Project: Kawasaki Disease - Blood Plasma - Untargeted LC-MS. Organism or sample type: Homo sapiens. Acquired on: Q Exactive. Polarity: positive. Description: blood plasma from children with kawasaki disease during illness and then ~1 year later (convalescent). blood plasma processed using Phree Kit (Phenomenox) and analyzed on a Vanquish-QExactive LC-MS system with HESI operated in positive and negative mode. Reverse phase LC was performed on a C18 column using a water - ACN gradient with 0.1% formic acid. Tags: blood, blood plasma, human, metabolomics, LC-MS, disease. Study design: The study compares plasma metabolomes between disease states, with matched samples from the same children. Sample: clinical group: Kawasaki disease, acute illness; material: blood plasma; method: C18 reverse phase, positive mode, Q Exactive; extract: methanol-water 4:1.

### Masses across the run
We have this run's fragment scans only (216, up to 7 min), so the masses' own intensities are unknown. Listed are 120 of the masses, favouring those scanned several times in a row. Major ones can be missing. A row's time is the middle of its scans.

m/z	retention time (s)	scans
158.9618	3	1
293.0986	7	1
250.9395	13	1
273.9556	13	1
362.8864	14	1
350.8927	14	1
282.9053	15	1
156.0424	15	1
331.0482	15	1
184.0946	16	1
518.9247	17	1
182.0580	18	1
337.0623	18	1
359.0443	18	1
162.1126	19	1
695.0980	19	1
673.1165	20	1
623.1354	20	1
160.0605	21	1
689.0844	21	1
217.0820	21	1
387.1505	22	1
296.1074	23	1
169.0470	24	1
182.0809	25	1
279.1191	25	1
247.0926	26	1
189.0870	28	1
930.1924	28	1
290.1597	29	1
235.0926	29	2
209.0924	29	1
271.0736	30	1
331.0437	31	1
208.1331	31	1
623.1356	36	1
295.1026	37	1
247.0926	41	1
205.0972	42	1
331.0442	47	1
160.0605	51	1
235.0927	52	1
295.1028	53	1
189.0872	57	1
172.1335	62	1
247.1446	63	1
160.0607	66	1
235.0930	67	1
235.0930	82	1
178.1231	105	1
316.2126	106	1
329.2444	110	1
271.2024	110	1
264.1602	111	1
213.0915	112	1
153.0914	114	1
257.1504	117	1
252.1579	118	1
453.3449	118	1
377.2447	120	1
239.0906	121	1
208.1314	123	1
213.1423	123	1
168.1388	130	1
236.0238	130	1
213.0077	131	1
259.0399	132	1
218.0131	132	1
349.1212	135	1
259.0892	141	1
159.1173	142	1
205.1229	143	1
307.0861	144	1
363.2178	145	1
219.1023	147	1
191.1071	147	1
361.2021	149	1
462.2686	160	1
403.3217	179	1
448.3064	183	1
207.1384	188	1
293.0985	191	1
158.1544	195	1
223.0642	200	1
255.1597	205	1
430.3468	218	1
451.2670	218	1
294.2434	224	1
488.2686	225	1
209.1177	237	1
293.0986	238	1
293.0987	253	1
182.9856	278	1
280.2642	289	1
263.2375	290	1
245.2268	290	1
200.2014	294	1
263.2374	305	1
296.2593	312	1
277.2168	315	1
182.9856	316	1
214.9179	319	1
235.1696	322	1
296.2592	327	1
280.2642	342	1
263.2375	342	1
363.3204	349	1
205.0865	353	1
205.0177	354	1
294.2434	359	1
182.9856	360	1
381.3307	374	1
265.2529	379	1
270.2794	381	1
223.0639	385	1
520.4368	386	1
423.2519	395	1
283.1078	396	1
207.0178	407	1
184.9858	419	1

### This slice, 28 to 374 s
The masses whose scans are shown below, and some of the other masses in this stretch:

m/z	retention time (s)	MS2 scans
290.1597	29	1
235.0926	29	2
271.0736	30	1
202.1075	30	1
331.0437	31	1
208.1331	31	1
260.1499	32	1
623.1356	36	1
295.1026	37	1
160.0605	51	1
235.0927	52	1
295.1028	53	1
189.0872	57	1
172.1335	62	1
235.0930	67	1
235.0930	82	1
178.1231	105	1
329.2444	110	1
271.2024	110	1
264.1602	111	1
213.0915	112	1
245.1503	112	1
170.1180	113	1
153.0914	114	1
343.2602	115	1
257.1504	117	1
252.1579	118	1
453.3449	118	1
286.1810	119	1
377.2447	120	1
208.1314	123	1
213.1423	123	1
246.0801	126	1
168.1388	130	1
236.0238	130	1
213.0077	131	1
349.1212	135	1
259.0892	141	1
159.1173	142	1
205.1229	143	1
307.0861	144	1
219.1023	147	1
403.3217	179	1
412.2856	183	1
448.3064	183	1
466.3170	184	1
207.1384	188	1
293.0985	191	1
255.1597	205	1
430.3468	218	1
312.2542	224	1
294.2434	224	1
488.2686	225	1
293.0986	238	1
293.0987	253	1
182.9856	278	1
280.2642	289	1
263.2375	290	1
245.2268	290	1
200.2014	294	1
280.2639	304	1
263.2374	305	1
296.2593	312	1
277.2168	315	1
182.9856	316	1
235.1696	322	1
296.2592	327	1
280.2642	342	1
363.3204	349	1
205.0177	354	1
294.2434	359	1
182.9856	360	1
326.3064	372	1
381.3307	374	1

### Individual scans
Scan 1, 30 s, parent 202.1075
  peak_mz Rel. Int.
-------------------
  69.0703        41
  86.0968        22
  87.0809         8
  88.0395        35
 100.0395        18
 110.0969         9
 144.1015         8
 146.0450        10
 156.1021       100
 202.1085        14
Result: Composition C9H16NO4+; not identified further. Class: Carboxylic acids and derivatives.
Peak assignments: 202.1085 = precursor | 156.1021 = C8H14NO2+ (CH2O2 lost) | 146.0450 = C5H8NO4+ (C4H8 lost) | 144.1015 = C7H14NO2+ (C2H2O2 lost) | 110.0969 = C7H12N+ (C2H4O4 lost) | 100.0395 = C4H6NO2+ | 88.0395 = C3H6NO2+ | 87.0809 = C5H11O+ | 86.0968 = C5H12N+ | 69.0703 = C5H9+

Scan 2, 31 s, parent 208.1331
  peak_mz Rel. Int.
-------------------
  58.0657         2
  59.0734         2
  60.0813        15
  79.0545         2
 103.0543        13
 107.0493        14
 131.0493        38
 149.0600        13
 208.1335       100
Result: Composition C12H18NO2+; not identified further.
Peak assignments: 208.1335 = precursor | 149.0600 = C9H9O2+ (C3H9N lost) | 131.0493 = C9H7O+ | 107.0493 = C7H7O+ | 103.0543 = C8H7+ | 79.0545 = C6H7+ | 60.0813 = C3H10N+ | 58.0657 = C3H8N+

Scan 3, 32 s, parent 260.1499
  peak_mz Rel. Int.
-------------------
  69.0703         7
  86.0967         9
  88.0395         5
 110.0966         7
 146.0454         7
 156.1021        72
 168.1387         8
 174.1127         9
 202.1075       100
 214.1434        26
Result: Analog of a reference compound (CC(=O)OCC(NC(CC(C)C)C(=O)O)C(=O)O); mass difference -1.9793, +CH2 -O. Ion C12H22NO5+, neutral C12H21NO5. The link is tentative.
Peak assignments: 214.1434 = C11H20NO3+ (CH2O2 lost) | 202.1075 = C9H16NO4+ (C3H6O lost) | 174.1127 = C8H16NO3+ (C4H6O2 lost) | 168.1387 = C10H18NO+ (C2H4O4 lost) | 156.1021 = C8H14NO2+ | 146.0454 = C5H8NO4+ | 110.0966 = C7H12N+ | 88.0395 = C3H6NO2+ | 86.0967 = C5H12N+ | 69.0703 = C5H9+

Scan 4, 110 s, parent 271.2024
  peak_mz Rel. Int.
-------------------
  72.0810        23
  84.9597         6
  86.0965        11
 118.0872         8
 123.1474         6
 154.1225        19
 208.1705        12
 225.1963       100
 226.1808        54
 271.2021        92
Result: Composition C14H27N2O3+; not identified further. Class: Carboxylic acids and derivatives.
Peak assignments: 271.2021 = precursor | 226.1808 = C13H24NO2+ (CH3NO lost) | 225.1963 = C13H25N2O+ (CH2O2 lost) | 208.1705 = C13H22NO+ (CH5NO2 lost) | 154.1225 = C9H16NO+ | 118.0872 = C5H12NO2+ | 86.0965 = C5H12N+ | 72.0810 = C4H10N+

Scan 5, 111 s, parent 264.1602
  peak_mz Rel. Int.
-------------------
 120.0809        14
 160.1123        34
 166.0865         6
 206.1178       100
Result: C15H22NO3+; most likely C15H21NO3 as [M+H]+. No structure assigned. Class: Carboxylic acids and derivatives.
Chance of each structure for C15H21NO3 [M+H]+: CC(=O)CC(C)(C)NC(Cc1ccccc1)C(=O)O (in silico): 0.11 | other: 0.89
Peak assignments: 206.1178 = C12H16NO2+ (C3H6O lost) | 166.0865 = C9H12NO2+ (C6H10O lost) | 160.1123 = C11H14N+ | 120.0809 = C8H10N+

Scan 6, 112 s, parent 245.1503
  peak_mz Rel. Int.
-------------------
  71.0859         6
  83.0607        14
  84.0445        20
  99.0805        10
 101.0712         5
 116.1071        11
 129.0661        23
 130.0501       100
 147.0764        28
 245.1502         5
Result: Level 2: C11H20N2O4 | [M+H]+ | CCCCCC(=O)NC(CCC(N)=O)C(=O)O.
Peak assignments: 245.1502 = precursor | 147.0764 = C5H11N2O3+ from *NC(CCC(N)=O)C(=O)O | 130.0501 = C5H8NO3+ from *C(CCC(N)=O)C(=O)O | 129.0661 = C5H9N2O2+ | 116.1071 = C6H14NO+ from *NC(=O)CCCCC | 101.0712 = C4H9N2O+ | 99.0805 = C6H11O+ from *C(=O)CCCCC | 84.0445 = C4H6NO+ | 83.0607 = C4H7N2+ | 71.0859 = C5H11+ from *CCCCC

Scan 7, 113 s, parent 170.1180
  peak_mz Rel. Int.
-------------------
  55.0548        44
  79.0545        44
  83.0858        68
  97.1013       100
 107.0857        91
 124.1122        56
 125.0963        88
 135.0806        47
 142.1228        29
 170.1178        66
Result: Level 3: related to the [M+H-H2O]+ ion of Azelaic acid, O=C(O)CCCCCCCC(=O)O, with +HN -O (-0.9840 Da). Ion formula C9H16NO2+. Treat the relationship as a lead only.
Peak assignments: 170.1178 = precursor | 135.0806 = C9H11O+ (H2O + NH3 lost) | 125.0963 = C8H13O+ (CH3NO lost) | 124.1122 = C8H14N+ (CH2O2 lost) | 107.0857 = C8H11+ (CH5NO2 lost) | 97.1013 = C7H13+ (C2H3NO2 lost) | 83.0858 = C6H11+ (C3H5NO2 lost) | 79.0545 = C6H7+ (C3H9NO2 lost) | 55.0548 = C4H7+

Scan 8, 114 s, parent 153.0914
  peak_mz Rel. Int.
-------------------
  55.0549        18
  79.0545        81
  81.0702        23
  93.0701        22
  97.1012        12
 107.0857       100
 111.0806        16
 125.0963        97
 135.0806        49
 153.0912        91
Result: Composition C9H13O2+; not identified further.
Peak assignments: 153.0912 = precursor | 135.0806 = C9H11O+ (H2O lost) | 125.0963 = C8H13O+ (CO lost) | 111.0806 = C7H11O+ (C2H2O lost) | 107.0857 = C8H11+ (CH2O2 lost) | 97.1012 = C7H13+ (C2O2 lost) | 93.0701 = C7H9+ (C2H4O2 lost) | 81.0702 = C6H9+ (C3H4O2 lost) | 79.0545 = C6H7+ (C3H6O2 lost) | 55.0549 = C4H7+ (C5H6O2 lost)

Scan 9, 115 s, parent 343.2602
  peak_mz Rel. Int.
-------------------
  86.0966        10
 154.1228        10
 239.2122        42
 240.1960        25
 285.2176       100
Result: C18H35N2O4+; most likely C18H34N2O4 as [M+H]+. No structure assigned. Class: Carboxylic acids and derivatives.
Peak assignments: 285.2176 = C15H29N2O3+ (C3H6O lost) | 240.1960 = C14H26NO2+ | 239.2122 = C14H27N2O+ | 154.1228 = C9H16NO+ | 86.0966 = C5H12N+

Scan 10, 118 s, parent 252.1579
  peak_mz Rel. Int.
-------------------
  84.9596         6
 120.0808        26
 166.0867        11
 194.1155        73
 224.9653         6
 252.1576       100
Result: Composition C12H23NNaO3+; not identified further.
Peak assignments: 252.1576 = precursor | 194.1155 = C9H17NNaO2+ (C3H6O lost) | 120.0808 = C8H10N+

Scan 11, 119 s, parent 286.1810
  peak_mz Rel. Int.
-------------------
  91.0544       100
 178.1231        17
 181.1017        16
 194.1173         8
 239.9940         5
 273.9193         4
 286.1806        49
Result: C18H24NO2+; most likely C18H23NO2 as [M+H]+. No structure assigned. Class: Benzene and substituted derivatives.
Chance of each structure for C18H23NO2 [M+H]+: 2-[benzyl(2-phenylmethoxyethyl)amino]ethanol, OCCN(CCOCc1ccccc1)Cc1ccccc1: 0.18 | other: 0.82
Peak assignments: 286.1806 = precursor | 194.1173 = C11H16NO2+ (C7H8 lost) | 181.1017 = C14H13+ | 178.1231 = C11H16NO+ | 91.0544 = C7H7+

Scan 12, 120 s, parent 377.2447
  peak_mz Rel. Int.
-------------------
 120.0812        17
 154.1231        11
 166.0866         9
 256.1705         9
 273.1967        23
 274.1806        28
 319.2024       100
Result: C21H33N2O4+; most likely C21H32N2O4 as [M+H]+. No structure assigned. Class: Carboxylic acids and derivatives.
Peak assignments: 319.2024 = C18H27N2O3+ (C3H6O lost) | 274.1806 = C17H24NO2+ | 273.1967 = C17H25N2O+ | 256.1705 = C17H22NO+ | 166.0866 = C9H12NO2+ | 154.1231 = C9H16NO+ | 120.0812 = C8H10N+

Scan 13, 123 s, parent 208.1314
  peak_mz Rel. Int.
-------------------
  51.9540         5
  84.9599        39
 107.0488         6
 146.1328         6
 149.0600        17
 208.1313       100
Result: Ion formula probably C10H19NNaO2+. Another ion of the same compound would help confirm this.

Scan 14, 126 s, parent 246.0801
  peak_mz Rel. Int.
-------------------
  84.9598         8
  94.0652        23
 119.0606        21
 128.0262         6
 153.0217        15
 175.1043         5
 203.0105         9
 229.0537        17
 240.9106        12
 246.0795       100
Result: C13H13ClN3+; most likely C13H12ClN3 as [M+H]+. No structure assigned. Class: Benzene and substituted derivatives.
Peak assignments: 246.0795 = precursor | 229.0537 = C13H10ClN2+ (NH3 lost) | 153.0217 = C7H6ClN2+ (C6H7N lost) | 128.0262 = C6H7ClN+ | 119.0606 = C7H7N2+ | 94.0652 = C6H8N+

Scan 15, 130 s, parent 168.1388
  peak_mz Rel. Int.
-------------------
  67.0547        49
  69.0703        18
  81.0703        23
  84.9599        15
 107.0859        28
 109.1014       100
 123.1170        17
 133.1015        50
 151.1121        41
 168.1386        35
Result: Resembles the [M+H-H2O]+ spectrum of 3-hydroxy-4-decenoic acid (CCCCCC=CC(O)CC(=O)O, m/z 169.1223); the precursor differs by +HN -O. Ion formula C10H18NO+. Most simply O replaced by NH (such as acid to amide), position undetermined. Treat the relationship as a lead only.
Peak assignments: 168.1386 = precursor | 151.1121 = C10H15O+ (NH3 lost) | 133.1015 = C10H13+ (H2O + NH3 lost) | 123.1170 = C9H15+ (CH3NO lost) | 109.1014 = C8H13+ (C2H5NO lost) | 107.0859 = C8H11+ (C2H7NO lost) | 81.0703 = C6H9+ (C4H9NO lost) | 69.0703 = C5H9+ (C5H9NO lost) | 67.0547 = C5H7+

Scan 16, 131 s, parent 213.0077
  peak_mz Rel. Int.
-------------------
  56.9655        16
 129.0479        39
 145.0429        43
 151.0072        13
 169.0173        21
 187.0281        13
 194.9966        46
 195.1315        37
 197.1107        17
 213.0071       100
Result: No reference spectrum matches. No formula scored well. Losses from the precursor: H2O to 194.9966, CO2 to 169.0173.

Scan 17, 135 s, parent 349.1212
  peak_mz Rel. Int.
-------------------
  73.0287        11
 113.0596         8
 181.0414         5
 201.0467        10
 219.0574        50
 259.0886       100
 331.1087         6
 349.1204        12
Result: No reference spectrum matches. Formula candidates: C18H22O5P+ 0.41; C19H22ClO4+ 0.08. Fragments with one fitting formula: 73.0287 C3H5O2+.

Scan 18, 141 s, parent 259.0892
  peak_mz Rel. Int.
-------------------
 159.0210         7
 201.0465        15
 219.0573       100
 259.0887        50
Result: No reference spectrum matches. Formula candidates: C16H16ClO+ 0.65. Assuming C16H16ClO+: fragment formulas: 219.0573 C13H12ClO+, 201.0465 C13H10Cl+.

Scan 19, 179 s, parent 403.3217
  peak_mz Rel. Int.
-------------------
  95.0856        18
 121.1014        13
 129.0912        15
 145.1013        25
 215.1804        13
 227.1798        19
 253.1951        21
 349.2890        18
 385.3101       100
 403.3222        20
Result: C26H43O3+; most likely C26H46O5 as [M+H-2H2O]+. No structure assigned. Class: Steroids and steroid derivatives.
Chance of each structure for C26H46O5 [M+H-2H2O]+: CC(O)C(O)CCC(C)C1CCC2C3C(O)CC4CC(O)CCC4(C)C3CC(O)C12C: 0.19 | CC(CCC(O)CCO)C1CCC2C3C(O)CC4CC(O)CCC4(C)C3CC(O)C12C: 0.13 | other: 0.68
Peak assignments: 403.3222 = precursor | 385.3101 = C26H41O2+ (H2O lost) | 349.2890 = C26H37+ (3 H2O lost) | 227.1798 = C17H23+ | 215.1804 = C16H23+ | 145.1013 = C11H13+ | 129.0912 = C7H13O2+ | 121.1014 = C9H13+ | 95.0856 = C7H11+

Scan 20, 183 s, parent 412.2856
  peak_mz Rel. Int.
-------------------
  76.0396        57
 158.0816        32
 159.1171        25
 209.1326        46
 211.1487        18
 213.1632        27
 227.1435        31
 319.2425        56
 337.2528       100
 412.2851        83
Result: Composition C26H38NO3+; not identified further. Class: Steroids and steroid derivatives. May be an in-source fragment.
Peak assignments: 412.2851 = precursor | 337.2528 = C24H33O+ (C2H5NO2 lost) | 319.2425 = C24H31+ (C2H7NO3 lost) | 227.1435 = C16H19O+ | 213.1632 = C16H21+ | 211.1487 = C16H19+ | 209.1326 = C16H17+ | 159.1171 = C12H15+ | 158.0816 = C7H12NO3+ | 76.0396 = C2H6NO2+

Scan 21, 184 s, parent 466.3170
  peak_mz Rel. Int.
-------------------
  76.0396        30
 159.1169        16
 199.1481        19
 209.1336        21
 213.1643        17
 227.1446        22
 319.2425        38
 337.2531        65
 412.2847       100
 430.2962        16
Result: glycocholic acid, C26H43NO6, [M+H]+, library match (level 2). SMILES CC(CCC(=O)NCC(=O)O)C1CCC2C3C(O)CC4CC(O)CCC4(C)C3CC(O)C12C. Compound class: Lipids and lipid-like molecules / Steroids and steroid derivatives.
Peak assignments: 430.2962 = C26H40NO4+ (2 H2O lost) | 412.2847 = C26H38NO3+ (3 H2O lost) | 337.2531 = C24H33O+ | 319.2425 = C24H31+ | 227.1446 = C16H19O+ | 213.1643 = C16H21+ | 209.1336 = C16H17+ | 199.1481 = C15H19+ | 159.1169 = C12H15+ | 76.0396 = C2H6NO2+

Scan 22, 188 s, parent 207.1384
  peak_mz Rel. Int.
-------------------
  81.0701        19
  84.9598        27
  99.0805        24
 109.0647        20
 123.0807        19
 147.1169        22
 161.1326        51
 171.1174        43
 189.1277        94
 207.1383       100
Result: Composition C13H19O2+; not identified further.
Peak assignments: 207.1383 = precursor | 189.1277 = C13H17O+ (H2O lost) | 171.1174 = C13H15+ (2 H2O lost) | 161.1326 = C12H17+ (CH2O2 lost) | 147.1169 = C11H15+ (C2H4O2 lost) | 123.0807 = C8H11O+ (C5H8O lost) | 109.0647 = C7H9O+ (C6H10O lost) | 99.0805 = C6H11O+ | 81.0701 = C6H9+

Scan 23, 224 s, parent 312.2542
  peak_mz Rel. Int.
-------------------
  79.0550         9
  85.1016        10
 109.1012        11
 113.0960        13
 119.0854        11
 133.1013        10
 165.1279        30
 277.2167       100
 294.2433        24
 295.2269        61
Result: Composition C18H34NO3+; not identified further.
Peak assignments: 295.2269 = C18H31O3+ (NH3 lost) | 294.2433 = C18H32NO2+ (H2O lost) | 277.2167 = C18H29O2+ (H2O + NH3 lost) | 165.1279 = C11H17O+ | 133.1013 = C10H13+ | 119.0854 = C9H11+ | 113.0960 = C7H13O+ | 109.1012 = C8H13+ | 85.1016 = C6H13+ | 79.0550 = C6H7+

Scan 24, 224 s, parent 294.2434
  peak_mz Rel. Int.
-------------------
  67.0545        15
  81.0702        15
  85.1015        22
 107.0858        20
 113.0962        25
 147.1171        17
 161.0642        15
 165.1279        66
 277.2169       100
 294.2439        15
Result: Composition C18H32NO2+; not identified further.
Peak assignments: 294.2439 = precursor | 277.2169 = C18H29O2+ (NH3 lost) | 165.1279 = C11H17O+ | 147.1171 = C11H15+ | 113.0962 = C7H13O+ | 107.0858 = C8H11+ | 85.1015 = C6H13+ | 81.0702 = C6H9+ | 67.0545 = C5H7+

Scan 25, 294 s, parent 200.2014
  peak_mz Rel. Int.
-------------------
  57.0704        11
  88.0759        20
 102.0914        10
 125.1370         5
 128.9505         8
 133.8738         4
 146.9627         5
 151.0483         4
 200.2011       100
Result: C12H26NO+; most likely C12H25NO as [M+H]+. No structure assigned.
Chance of each structure for C12H25NO [M+H]+: Dodecanamide, CCCCCCCCCCCC(N)=O: 0.46 | N-octylbutanamide, CCCCCCCCNC(=O)CCC: 0.04 | N-decylacetamide, CCCCCCCCCCNC(C)=O: 0.03 | other: 0.47
Peak assignments: 200.2011 = precursor | 102.0914 = C5H12NO+ (C7H14 lost) | 88.0759 = C4H10NO+ | 57.0704 = C4H9+

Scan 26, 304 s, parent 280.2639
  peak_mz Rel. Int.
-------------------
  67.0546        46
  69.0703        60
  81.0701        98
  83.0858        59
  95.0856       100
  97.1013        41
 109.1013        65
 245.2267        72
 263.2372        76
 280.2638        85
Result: A weak lead: FA 18:2 amide, C18H33NO, [M+H]+.
Peak assignments: 280.2638 = precursor | 263.2372 = C18H31O+ (NH3 lost) | 245.2267 = C18H29+ (H2O + NH3 lost) | 109.1013 = C8H13+ | 97.1013 = C7H13+ | 95.0856 = C7H11+ | 83.0858 = C6H11+ | 81.0701 = C6H9+ | 69.0703 = C5H9+ | 67.0546 = C5H7+

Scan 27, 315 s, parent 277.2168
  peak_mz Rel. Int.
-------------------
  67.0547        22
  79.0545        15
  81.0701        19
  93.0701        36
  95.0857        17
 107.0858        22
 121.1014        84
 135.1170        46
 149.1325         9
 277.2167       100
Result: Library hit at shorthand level: FA 18:3;O | C18H30O3 | [M+H-H2O]+. Compound class: fatty acid.
Peak assignments: 277.2167 = precursor | 149.1325 = C11H17+ | 135.1170 = C10H15+ | 121.1014 = C9H13+ | 107.0858 = C8H11+ | 95.0857 = C7H11+ | 93.0701 = C7H9+ | 81.0701 = C6H9+ | 79.0545 = C6H7+ | 67.0547 = C5H7+

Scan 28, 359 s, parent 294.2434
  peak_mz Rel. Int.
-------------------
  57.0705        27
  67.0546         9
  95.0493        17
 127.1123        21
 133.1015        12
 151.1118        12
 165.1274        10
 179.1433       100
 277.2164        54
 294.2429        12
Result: Composition C18H32NO2+; not identified further.
Peak assignments: 294.2429 = precursor | 277.2164 = C18H29O2+ (NH3 lost) | 179.1433 = C12H19O+ | 165.1274 = C11H17O+ | 151.1118 = C10H15O+ | 133.1015 = C10H13+ | 127.1123 = C8H15O+ | 95.0493 = C6H7O+ | 67.0546 = C5H7+ | 57.0705 = C4H9+

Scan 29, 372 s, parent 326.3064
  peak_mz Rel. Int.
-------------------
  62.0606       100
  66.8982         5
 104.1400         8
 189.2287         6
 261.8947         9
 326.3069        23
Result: Lipid: NAE 18:1 (C20H39NO2, [M+H]+).
Peak assignments: 326.3069 = precursor | 62.0606 = C2H8NO+

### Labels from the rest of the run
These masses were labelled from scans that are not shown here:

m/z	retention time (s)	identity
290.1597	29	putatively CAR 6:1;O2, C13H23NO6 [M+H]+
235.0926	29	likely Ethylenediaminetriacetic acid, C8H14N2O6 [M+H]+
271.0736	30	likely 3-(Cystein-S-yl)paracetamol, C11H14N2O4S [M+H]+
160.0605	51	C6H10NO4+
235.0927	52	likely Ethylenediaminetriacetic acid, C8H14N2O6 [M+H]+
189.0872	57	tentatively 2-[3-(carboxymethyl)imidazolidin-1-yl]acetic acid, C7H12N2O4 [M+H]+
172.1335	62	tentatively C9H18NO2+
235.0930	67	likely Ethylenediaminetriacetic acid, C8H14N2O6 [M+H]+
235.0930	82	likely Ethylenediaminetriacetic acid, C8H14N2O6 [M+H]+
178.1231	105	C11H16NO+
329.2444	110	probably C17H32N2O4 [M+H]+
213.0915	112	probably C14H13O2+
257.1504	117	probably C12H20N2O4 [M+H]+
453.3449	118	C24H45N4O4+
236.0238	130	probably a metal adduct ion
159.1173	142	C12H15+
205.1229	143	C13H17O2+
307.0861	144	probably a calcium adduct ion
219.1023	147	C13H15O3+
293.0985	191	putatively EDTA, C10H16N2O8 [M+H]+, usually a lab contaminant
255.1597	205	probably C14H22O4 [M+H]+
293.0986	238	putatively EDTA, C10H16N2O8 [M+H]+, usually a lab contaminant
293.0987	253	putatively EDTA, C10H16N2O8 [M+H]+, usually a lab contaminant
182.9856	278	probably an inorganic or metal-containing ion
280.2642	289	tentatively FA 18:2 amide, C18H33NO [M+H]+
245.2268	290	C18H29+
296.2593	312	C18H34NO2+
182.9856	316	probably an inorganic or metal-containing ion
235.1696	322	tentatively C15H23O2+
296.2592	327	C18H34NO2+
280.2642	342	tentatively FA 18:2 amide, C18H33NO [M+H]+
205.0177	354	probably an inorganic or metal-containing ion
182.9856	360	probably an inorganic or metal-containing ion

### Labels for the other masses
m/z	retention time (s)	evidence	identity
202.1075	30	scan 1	C9H16NO4+
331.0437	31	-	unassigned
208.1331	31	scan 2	C12H18NO2+
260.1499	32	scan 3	C12H22NO5+
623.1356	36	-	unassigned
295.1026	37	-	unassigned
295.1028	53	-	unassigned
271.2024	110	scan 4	C14H27N2O3+
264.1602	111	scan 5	probably C15H21NO3 [M+H]+
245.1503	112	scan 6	putatively CCCCCC(=O)NC(CCC(N)=O)C(=O)O, C11H20N2O4 [M+H]+
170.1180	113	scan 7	C9H16NO2+
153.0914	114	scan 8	C9H13O2+
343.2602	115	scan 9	probably C18H34N2O4 [M+H]+
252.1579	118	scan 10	C12H23NNaO3+
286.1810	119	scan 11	probably C18H23NO2 [M+H]+
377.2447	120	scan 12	probably C21H32N2O4 [M+H]+
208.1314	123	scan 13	tentatively C10H19NNaO2+
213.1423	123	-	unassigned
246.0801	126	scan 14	probably C13H12ClN3 [M+H]+
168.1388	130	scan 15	C10H18NO+
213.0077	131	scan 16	unassigned
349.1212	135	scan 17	unassigned
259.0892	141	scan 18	unassigned
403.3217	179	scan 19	probably C26H46O5 [M+H-2H2O]+
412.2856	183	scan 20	C26H38NO3+
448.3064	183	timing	probably [M+H-H2O]+ of the molecule that gives 466.3170 (putatively glycocholic acid)
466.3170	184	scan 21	putatively glycocholic acid, C26H43NO6 [M+H]+
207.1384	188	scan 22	C13H19O2+
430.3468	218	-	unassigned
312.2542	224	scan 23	C18H34NO3+
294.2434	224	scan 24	C18H32NO2+
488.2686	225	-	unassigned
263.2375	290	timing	probably [M+H-NH3]+ of the molecule that gives 280.2642 (tentatively FA 18:2 amide)
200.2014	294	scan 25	probably C12H25NO [M+H]+
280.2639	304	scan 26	tentatively FA 18:2 amide, C18H33NO [M+H]+
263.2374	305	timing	probably [M+H-NH3]+ of the molecule that gives 280.2639 (tentatively FA 18:2 amide)
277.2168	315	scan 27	putatively FA 18:3;O, C18H30O3 [M+H-H2O]+
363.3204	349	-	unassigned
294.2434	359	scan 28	C18H32NO2+
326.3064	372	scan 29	NAE 18:1, C20H39NO2 [M+H]+
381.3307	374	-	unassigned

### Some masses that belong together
- At 184 s, 2 masses probably come from one molecule, putatively glycocholic acid (C26H43NO6): 466.3170 [M+H]+ and 448.3064 [M+H-H2O]+.
- At 289 s, 2 masses probably come from one molecule, tentatively FA 18:2 amide (C18H33NO): 280.2642 [M+H]+ and 263.2375 [M+H-NH3]+.
- At 304 s, 2 masses probably come from one molecule, tentatively FA 18:2 amide (C18H33NO): 280.2639 [M+H]+ and 263.2374 [M+H-NH3]+.